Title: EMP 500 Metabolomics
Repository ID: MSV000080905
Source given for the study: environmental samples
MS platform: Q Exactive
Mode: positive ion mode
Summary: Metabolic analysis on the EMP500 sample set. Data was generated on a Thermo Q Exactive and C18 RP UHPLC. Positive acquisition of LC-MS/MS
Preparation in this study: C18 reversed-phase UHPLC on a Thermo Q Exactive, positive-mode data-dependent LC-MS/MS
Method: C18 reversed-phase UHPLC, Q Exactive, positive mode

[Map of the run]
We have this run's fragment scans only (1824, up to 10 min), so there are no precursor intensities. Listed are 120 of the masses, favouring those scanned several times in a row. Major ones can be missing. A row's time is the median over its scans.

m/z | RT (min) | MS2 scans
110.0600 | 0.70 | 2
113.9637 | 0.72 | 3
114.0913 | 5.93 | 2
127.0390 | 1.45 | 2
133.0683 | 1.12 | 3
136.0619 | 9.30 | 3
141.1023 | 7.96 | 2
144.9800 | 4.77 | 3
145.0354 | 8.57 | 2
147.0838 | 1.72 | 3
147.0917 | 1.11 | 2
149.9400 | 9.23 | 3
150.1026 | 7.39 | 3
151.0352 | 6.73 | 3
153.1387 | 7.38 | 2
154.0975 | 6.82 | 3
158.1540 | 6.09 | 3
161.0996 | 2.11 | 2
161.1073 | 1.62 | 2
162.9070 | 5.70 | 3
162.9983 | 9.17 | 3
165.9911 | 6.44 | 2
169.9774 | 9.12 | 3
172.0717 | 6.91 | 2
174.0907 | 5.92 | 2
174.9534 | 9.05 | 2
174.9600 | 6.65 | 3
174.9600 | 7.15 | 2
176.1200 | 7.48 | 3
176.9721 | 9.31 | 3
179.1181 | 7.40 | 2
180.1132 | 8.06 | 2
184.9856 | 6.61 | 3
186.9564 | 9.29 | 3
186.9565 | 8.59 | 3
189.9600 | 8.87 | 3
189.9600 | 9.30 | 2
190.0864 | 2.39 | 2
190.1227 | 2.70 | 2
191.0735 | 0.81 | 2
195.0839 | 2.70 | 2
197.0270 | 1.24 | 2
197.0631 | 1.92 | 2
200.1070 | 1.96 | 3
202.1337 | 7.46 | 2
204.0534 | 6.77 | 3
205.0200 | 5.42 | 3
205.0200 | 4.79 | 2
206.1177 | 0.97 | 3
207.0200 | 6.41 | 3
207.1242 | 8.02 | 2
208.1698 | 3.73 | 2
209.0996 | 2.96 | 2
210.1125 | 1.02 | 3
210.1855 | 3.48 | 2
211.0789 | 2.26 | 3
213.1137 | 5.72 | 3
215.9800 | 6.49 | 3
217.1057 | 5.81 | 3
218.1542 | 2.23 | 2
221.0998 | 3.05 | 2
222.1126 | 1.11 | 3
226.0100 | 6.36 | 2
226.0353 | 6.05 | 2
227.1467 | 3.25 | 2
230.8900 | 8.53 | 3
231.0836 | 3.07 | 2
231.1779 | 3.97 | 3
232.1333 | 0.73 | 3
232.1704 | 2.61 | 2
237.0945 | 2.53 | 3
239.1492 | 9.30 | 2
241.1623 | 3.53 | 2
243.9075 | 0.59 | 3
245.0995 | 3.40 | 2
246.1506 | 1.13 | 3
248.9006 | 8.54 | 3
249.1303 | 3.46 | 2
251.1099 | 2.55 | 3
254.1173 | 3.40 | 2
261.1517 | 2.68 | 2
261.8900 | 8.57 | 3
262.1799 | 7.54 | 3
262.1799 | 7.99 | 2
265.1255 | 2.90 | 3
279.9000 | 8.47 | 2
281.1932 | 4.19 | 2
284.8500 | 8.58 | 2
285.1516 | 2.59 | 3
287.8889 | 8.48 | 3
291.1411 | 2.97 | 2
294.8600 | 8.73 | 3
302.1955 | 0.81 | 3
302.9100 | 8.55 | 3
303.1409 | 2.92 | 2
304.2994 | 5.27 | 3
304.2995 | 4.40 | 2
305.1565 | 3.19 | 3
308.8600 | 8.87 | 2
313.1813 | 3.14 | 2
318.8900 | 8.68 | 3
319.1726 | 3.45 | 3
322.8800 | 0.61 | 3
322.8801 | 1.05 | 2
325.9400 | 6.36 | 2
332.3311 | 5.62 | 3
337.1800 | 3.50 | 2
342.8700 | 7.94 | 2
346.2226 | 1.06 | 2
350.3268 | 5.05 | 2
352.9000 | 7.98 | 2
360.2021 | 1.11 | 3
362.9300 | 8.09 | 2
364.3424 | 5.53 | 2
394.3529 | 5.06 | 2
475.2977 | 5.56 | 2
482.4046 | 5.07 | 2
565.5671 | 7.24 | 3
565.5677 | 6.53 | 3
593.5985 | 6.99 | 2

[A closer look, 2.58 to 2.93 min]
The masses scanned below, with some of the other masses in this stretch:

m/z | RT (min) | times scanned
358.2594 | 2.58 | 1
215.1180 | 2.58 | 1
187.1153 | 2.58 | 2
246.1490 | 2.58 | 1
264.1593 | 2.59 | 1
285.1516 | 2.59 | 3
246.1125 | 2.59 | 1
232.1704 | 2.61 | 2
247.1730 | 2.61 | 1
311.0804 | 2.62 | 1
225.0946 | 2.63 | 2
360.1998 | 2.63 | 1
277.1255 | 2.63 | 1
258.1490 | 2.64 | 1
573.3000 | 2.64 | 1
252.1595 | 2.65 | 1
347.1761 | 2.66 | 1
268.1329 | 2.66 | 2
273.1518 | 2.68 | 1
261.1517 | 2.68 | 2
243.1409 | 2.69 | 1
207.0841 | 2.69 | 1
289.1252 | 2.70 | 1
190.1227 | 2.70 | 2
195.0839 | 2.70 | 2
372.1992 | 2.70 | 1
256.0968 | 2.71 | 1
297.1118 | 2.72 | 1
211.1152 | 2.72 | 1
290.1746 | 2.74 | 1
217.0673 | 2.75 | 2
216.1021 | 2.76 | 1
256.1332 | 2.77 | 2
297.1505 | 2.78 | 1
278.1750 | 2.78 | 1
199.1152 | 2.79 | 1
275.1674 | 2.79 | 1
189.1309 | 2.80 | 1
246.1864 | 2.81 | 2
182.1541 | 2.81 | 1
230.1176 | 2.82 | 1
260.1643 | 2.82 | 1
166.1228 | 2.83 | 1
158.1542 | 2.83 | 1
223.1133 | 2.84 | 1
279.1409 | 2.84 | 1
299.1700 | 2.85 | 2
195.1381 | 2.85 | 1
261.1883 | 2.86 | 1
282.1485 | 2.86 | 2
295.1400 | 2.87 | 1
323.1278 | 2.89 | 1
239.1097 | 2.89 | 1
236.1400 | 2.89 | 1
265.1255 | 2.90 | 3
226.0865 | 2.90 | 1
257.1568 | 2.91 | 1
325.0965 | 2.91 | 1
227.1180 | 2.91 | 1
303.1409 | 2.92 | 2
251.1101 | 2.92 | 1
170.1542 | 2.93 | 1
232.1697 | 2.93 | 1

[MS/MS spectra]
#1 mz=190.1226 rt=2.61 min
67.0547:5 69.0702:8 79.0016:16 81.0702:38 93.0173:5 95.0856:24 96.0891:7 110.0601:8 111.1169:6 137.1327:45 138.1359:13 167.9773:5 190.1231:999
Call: Ion formula probably C12H16NO+.

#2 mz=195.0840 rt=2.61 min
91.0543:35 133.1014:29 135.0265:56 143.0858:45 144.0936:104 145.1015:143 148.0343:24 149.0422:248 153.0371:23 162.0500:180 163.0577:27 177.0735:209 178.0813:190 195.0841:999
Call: Ion formula C11H15OS+; adduct and structure open.
Peak assignments: 91.0543 C7H7+ loss of C4H8OS | 133.1014 C10H13+ loss of CH2OS | 135.0265 C8H7S+ loss of C3H8O | 143.0858 C11H11+ | 144.0936 C11H12+• | 145.1015 C11H13+ loss of H2OS | 149.0422 C9H9S+ loss of C2H6O | 153.0371 C8H9OS+ loss of C3H6 | 162.0500 C10H10S+• | 163.0577 C10H11S+ loss of CH4O | 177.0735 C11H13S+ loss of H2O | 178.0813 C11H14S+• | 195.0841 C11H15OS+ (precursor)

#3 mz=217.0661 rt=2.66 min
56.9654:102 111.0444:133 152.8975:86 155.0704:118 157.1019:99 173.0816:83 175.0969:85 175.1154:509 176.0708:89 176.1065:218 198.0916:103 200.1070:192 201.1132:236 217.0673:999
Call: Low-mass fragments fit 111.0444 C6H7O2+. No confident formula. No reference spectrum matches.

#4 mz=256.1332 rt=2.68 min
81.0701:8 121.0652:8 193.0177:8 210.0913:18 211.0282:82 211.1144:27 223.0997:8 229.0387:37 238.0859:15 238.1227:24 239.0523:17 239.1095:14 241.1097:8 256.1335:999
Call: Ion formula probably C16H18NO2+.

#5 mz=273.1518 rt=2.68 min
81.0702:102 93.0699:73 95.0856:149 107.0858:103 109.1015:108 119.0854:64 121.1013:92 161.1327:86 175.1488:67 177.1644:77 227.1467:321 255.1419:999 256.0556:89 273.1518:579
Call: Ion formula C14H25O3S+; adduct and structure open.
Peak assignments: 81.0702 C6H9+ loss of C8H16O3S | 93.0699 C7H9+ loss of C7H16O3S | 95.0856 C7H11+ loss of C7H14O3S | 107.0858 C8H11+ loss of C6H14O3S | 109.1015 C8H13+ loss of C6H12O3S | 119.0854 C9H11+ | 121.1013 C9H13+ loss of C5H12O3S | 161.1327 C12H17+ | 175.1488 C13H19+ | 177.1644 C13H21+ loss of CH4O3S | 227.1467 C13H23OS+ loss of CH2O2 | 255.1419 C14H23O2S+ loss of H2O | 273.1518 C14H25O3S+ (precursor)

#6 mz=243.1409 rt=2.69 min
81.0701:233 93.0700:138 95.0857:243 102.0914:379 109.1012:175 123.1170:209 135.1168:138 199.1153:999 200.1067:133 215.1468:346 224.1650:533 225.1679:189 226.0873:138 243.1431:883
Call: Ion formula probably C13H23O2S+. A better scan would help confirm this.
Peak assignments: 81.0701 C6H9+ loss of C7H14O2S | 93.0700 C7H9+ loss of C6H14O2S | 95.0857 C7H11+ loss of C6H12O2S | 109.1012 C8H13+ loss of C5H10O2S | 123.1170 C9H15+ loss of C4H8O2S | 135.1168 C10H15+ loss of C3H8O2S | 199.1153 C11H19OS+ loss of C2H4O | 215.1468 C12H23OS+ loss of CO | 243.1431 C13H23O2S+ (precursor)

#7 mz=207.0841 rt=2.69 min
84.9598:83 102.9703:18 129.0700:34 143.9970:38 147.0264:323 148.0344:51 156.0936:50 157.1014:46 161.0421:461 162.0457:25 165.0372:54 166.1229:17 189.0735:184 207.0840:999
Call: Ion formula C12H15OS+; adduct and structure open.
Peak assignments: 129.0700 C10H9+ loss of C2H6OS | 147.0264 C9H7S+ loss of C3H8O | 148.0344 C9H8S+• | 156.0936 C12H12+• | 157.1014 C12H13+ loss of H2OS | 161.0421 C10H9S+ loss of C2H6O | 165.0372 C9H9OS+ loss of C3H6 | 189.0735 C12H13S+ loss of H2O | 207.0840 C12H15OS+ (precursor)

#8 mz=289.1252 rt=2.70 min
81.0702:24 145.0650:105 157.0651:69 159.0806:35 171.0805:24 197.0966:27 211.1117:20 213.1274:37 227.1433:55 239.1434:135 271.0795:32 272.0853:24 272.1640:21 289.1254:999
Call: Ion formula C11H22NaO7+; adduct and structure open. Another ion of the same compound would help confirm this.

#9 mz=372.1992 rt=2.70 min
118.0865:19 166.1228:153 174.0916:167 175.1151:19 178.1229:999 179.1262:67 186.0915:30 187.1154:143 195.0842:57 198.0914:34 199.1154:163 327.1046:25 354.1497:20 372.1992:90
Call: Ion formula probably C16H31NNaO7+. Another ion of the same compound would help confirm this.
Peak assignments: 166.1228 C10H16NO+ | 174.0916 C11H12NO+ | 178.1229 C11H16NO+ | 372.1992 C16H31NNaO7+ (precursor)

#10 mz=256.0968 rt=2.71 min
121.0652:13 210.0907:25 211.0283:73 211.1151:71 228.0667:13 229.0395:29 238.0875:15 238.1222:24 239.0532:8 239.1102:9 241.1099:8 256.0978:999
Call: Mass differences fit H2O to 238.0875, C2H4 to 228.0667, CH2O2 to 210.0907. Low-mass fragments fit 121.0652 C8H9O+. No confident formula. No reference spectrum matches.

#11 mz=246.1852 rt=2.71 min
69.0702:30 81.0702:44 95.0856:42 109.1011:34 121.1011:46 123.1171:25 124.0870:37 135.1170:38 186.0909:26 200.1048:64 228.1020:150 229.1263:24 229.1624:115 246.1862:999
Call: Ion formula probably C16H24NO+.

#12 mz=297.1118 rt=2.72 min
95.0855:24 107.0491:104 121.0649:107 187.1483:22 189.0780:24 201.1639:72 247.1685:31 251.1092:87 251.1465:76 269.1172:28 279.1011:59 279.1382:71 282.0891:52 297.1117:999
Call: Ion formula C18H17O4+; adduct and structure open.

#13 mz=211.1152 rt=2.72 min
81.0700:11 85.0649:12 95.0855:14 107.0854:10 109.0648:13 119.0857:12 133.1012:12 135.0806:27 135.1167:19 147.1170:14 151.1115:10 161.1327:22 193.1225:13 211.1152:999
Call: Ion formula probably C12H19OS+.
Peak assignments: 81.0700 C6H9+ loss of C6H10OS | 85.0649 C5H9O+ loss of C7H10S | 95.0855 C7H11+ loss of C5H8OS | 107.0854 C8H11+ loss of C4H8OS | 109.0648 C7H9O+ loss of C5H10S | 119.0857 C9H11+ loss of C3H8OS | 133.1012 C10H13+ loss of C2H6OS | 135.0806 C9H11O+ loss of C3H8S | 135.1167 C10H15+ loss of C2H4OS | 147.1170 C11H15+ loss of CH4OS | 151.1115 C10H15O+ loss of C2H4S | 161.1327 C12H17+ loss of H2OS | 211.1152 C12H19OS+ (precursor)

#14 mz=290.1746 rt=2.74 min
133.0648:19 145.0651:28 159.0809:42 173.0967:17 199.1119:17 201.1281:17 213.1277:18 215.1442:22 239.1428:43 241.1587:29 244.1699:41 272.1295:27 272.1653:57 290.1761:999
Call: Ion formula C17H24NO3+; adduct and structure open.
Peak assignments: 133.0648 C9H9O+ loss of C8H15NO2 | 145.0651 C10H9O+ loss of C7H15NO2 | 159.0809 C11H11O+ loss of C6H13NO2 | 173.0967 C12H13O+ loss of C5H11NO2 | 199.1119 C14H15O+ loss of C3H9NO2 | 201.1281 C14H17O+ loss of C3H7NO2 | 213.1277 C15H17O+ loss of C2H7NO2 | 215.1442 C15H19O+ loss of C2H5NO2 | 244.1699 C16H22NO+ loss of CH2O2 | 272.1653 C17H22NO2+ loss of H2O | 290.1761 C17H24NO3+ (precursor)

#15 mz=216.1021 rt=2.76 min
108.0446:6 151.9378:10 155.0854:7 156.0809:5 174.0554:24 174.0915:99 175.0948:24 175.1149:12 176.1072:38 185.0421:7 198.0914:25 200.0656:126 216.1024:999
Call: Ion formula probably C13H14NO2+.
Peak assignments: 108.0446 C6H6NO+ loss of C7H8O | 155.0854 C12H11+ loss of CH3NO2 | 156.0809 C11H10N+ loss of C2H4O2 | 174.0554 C10H8NO2+ loss of C3H6 | 174.0915 C11H12NO+ loss of C2H2O | 198.0914 C13H12NO+ loss of H2O | 216.1024 C13H14NO2+ (precursor)

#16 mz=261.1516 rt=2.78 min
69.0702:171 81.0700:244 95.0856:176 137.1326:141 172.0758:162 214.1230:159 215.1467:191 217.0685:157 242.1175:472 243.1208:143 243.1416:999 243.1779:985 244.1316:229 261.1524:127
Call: Mass differences fit H2O to 243.1416, CH2O2 to 215.1467. Low-mass fragments fit 137.1326 C10H17+, 95.0856 C7H11+, 81.0700 C6H9+, 69.0702 C5H9+. No confident formula. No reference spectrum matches.

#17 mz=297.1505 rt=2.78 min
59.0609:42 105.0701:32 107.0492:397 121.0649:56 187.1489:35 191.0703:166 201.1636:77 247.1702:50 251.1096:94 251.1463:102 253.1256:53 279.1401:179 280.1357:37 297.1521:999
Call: Mass differences fit H2O to 279.1401, CH2O2 to 251.1463, C2H6O to 251.1096. Low-mass fragments fit 105.0701 C8H9+, 59.0609 C2H7N2+. No confident formula. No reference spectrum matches.

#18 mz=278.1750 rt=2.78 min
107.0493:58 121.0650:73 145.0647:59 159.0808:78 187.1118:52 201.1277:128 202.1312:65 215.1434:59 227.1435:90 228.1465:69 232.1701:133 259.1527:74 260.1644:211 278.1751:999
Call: Ion formula C16H24NO3+; adduct and structure open.
Peak assignments: 107.0493 C7H7O+ loss of C9H17NO2 | 121.0650 C8H9O+ loss of C8H15NO2 | 145.0647 C10H9O+ loss of C6H15NO2 | 159.0808 C11H11O+ loss of C5H13NO2 | 187.1118 C13H15O+ loss of C3H9NO2 | 201.1277 C14H17O+ loss of C2H7NO2 | 215.1434 C15H19O+ loss of CH5NO2 | 232.1701 C15H22NO+ loss of CH2O2 | 260.1644 C16H22NO2+ loss of H2O | 278.1751 C16H24NO3+ (precursor)

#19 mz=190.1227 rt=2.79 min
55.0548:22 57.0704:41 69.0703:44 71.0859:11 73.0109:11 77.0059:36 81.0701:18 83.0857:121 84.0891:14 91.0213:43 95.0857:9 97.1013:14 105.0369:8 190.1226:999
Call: Ion formula C12H16NO+; adduct and structure open.
Peak assignments: 55.0548 C4H7+ loss of C8H9NO | 57.0704 C4H9+ loss of C8H7NO | 69.0703 C5H9+ loss of C7H7NO | 71.0859 C5H11+ loss of C7H5NO | 81.0701 C6H9+ loss of C6H7NO | 83.0857 C6H11+ loss of C6H5NO | 95.0857 C7H11+ loss of C5H5NO | 97.1013 C7H13+ loss of C5H3NO | 190.1226 C12H16NO+ (precursor)

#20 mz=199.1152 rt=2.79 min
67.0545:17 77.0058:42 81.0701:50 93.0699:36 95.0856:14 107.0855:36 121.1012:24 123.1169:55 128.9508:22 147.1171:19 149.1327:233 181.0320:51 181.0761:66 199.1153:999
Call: Ion formula C11H19OS+; adduct and structure open.
Peak assignments: 67.0545 C5H7+ loss of C6H12OS | 77.0058 C2H5OS+ loss of C9H14 | 81.0701 C6H9+ loss of C5H10OS | 93.0699 C7H9+ loss of C4H10OS | 95.0856 C7H11+ loss of C4H8OS | 107.0855 C8H11+ loss of C3H8OS | 121.1012 C9H13+ loss of C2H6OS | 123.1169 C9H15+ loss of C2H4OS | 147.1171 C11H15+ | 149.1327 C11H17+ loss of H2OS | 199.1153 C11H19OS+ (precursor)

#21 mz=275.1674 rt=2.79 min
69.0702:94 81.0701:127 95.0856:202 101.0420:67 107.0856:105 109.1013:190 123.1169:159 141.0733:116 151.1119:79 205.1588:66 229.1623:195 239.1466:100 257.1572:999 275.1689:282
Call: Mass differences fit H2O to 257.1572, 2 H2O to 239.1466, CH2O2 to 229.1623. Tentative formulas, best first: C14H27O3S+, score 0.76. Under C14H27O3S+: assigned ions: 257.1572 C14H25O2S+, 239.1466 C14H23OS+, 229.1623 C13H25OS+, 205.1588 C14H21O+, 151.1119 C10H15O+, 141.0733 C8H13S+, 123.1169 C9H15+, 109.1013 C8H13+, 107.0856 C8H11+, 101.0420 C5H9S+, 95.0856 C7H11+, 81.0701 C6H9+, 69.0702 C5H9+. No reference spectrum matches.

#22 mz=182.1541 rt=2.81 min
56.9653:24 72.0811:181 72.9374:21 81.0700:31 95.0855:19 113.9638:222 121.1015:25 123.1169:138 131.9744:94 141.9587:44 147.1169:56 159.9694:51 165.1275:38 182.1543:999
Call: Ion formula C11H20NO+; adduct and structure open. Another ion of the same compound would help confirm this.
Peak assignments: 72.0811 C4H10N+ loss of C7H10O | 81.0700 C6H9+ loss of C5H11NO | 95.0855 C7H11+ loss of C4H9NO | 121.1015 C9H13+ loss of C2H7NO | 123.1169 C9H15+ loss of C2H5NO | 147.1169 C11H15+ loss of H2O + NH3 | 165.1275 C11H17O+ loss of NH3 | 182.1543 C11H20NO+ (precursor)

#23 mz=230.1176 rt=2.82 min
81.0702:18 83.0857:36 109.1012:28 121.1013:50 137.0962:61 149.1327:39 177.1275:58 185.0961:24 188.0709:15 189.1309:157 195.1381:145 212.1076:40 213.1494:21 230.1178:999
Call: Ion formula probably C14H16NO2+.

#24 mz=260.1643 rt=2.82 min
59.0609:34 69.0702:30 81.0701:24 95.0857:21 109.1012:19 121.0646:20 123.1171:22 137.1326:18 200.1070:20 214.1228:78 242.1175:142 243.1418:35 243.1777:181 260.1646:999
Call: Mass differences fit C2H6O to 214.1228. Low-mass fragments fit 137.1326 C10H17+, 123.1171 C9H15+, 109.1012 C8H13+, 95.0857 C7H11+, 81.0701 C6H9+, 69.0702 C5H9+, 59.0609 C2H7N2+. No confident formula. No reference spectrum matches.

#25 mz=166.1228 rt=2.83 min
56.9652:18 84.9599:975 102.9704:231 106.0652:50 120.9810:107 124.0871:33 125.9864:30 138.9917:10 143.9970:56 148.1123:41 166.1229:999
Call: Ion formula probably C10H16NO+. Some main peaks are unassigned, so the spectrum may be mixed.

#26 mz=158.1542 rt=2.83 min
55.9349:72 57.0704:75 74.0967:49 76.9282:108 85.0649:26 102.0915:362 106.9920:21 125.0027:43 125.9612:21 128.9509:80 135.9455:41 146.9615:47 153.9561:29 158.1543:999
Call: Likely formula C9H19NO ([M+H]+, ion C9H20NO+).
Candidates for C9H19NO [M+H]+, with the chance of each: 3-methyl-N-(2-methylpropyl)butanamide, CC(C)CNC(=O)CC(C)C, p=0.06 | N-(2-methylpropyl)pentanamide, CCCCC(=O)NCC(C)C, p=0.06 | N,N-dibutylformamide, CCCCN(C=O)CCCC, p=0.05 | none of these, p=0.83
Peak assignments: 57.0704 C4H9+ loss of C5H11NO | 74.0967 C4H12N+ loss of C5H8O | 85.0649 C5H9O+ loss of C4H11N | 102.0915 C5H12NO+ loss of C4H8 | 158.1543 C9H20NO+ (precursor)

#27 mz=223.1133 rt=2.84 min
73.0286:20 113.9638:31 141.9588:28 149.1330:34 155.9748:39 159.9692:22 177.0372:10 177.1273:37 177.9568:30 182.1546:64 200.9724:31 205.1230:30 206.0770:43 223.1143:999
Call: Ion formula probably C11H20NaOS+. Another ion of the same compound would help confirm this.

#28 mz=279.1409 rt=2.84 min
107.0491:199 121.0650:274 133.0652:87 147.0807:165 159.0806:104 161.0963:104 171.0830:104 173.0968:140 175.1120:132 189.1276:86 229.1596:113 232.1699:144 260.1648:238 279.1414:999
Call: No confident formula. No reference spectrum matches.

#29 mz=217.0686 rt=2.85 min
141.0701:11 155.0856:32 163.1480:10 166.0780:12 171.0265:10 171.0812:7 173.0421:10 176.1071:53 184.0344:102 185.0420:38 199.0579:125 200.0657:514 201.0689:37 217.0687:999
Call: Likely formula C13H12OS ([M+H]+, ion C13H13OS+).
Candidates for C13H12OS [M+H]+, with the chance of each: 1-methylsulfinyl-4-phenylbenzene, CS(=O)c1ccc(-c2ccccc2)cc1, p=0.08 | 1-methylsulfinyl-2-phenylbenzene, CS(=O)c1ccccc1-c1ccccc1, p=0.06 | none of these, p=0.86
Peak assignments: 155.0856 C12H11+ loss of CH2OS | 184.0344 C12H8S+• | 185.0420 C12H9S+ loss of CH4O | 199.0579 C13H11S+ loss of H2O | 200.0657 C13H12S+• | 217.0687 C13H13OS+ (precursor)

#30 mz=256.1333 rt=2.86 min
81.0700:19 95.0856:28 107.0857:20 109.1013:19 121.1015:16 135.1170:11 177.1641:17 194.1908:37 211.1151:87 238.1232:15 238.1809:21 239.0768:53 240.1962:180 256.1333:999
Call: Ion formula C16H18NO2+; adduct and structure open. A better scan would help confirm this.

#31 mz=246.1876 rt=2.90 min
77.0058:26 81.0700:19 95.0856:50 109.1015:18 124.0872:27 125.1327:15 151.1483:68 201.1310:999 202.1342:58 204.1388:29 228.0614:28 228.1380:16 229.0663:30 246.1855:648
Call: Ion formula probably C16H24NO+. Some main peaks are unassigned, so the spectrum may be mixed.

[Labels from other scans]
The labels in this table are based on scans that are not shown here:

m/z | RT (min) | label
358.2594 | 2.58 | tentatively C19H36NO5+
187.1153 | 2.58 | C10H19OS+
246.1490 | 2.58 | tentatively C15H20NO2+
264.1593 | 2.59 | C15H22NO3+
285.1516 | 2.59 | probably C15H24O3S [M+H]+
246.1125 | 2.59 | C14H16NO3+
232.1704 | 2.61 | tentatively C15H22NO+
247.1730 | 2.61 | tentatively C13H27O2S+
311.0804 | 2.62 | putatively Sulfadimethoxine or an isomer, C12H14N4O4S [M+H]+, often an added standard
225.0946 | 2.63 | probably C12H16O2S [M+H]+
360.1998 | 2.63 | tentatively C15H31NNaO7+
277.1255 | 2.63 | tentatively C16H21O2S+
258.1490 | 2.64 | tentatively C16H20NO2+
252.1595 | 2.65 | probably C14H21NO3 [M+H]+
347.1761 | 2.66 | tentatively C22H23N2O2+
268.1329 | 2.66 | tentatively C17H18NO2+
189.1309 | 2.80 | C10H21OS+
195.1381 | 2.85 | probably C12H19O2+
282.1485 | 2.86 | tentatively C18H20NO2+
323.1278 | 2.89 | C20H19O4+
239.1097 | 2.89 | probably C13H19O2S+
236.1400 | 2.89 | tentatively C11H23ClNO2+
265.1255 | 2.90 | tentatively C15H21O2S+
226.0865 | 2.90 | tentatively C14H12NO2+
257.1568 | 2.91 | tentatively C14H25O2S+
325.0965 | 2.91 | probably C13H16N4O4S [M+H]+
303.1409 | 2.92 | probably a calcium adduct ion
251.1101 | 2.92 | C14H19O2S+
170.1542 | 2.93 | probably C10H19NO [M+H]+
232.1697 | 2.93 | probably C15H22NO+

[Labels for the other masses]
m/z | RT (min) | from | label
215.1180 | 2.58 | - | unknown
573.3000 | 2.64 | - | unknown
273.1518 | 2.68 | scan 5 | C14H25O3S+
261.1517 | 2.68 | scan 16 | unknown
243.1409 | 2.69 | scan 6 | tentatively C13H23O2S+
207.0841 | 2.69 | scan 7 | C12H15OS+
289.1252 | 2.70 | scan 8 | probably C11H22NaO7+
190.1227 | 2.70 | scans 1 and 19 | tentatively C12H16NO+
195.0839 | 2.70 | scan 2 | C11H15OS+
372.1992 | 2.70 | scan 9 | tentatively C16H31NNaO7+
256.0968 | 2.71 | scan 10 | unknown
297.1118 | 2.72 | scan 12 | probably C18H17O4+
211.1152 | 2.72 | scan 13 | tentatively C12H19OS+
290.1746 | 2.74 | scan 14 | C17H24NO3+
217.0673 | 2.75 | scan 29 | probably C13H12OS [M+H]+
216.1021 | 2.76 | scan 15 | tentatively C13H14NO2+
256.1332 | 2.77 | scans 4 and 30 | tentatively C16H18NO2+
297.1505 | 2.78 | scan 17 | unknown
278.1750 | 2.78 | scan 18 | C16H24NO3+
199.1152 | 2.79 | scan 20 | C11H19OS+
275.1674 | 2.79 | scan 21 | unknown
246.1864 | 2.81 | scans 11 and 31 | tentatively C16H24NO+
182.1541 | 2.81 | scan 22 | probably C11H20NO+
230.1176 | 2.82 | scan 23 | tentatively C14H16NO2+
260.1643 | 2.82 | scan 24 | unknown
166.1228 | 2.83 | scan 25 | tentatively C10H16NO+ (the spectrum may be mixed)
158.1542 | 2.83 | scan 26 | probably C9H19NO [M+H]+
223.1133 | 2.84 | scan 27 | tentatively C11H20NaOS+
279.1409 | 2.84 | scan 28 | unknown
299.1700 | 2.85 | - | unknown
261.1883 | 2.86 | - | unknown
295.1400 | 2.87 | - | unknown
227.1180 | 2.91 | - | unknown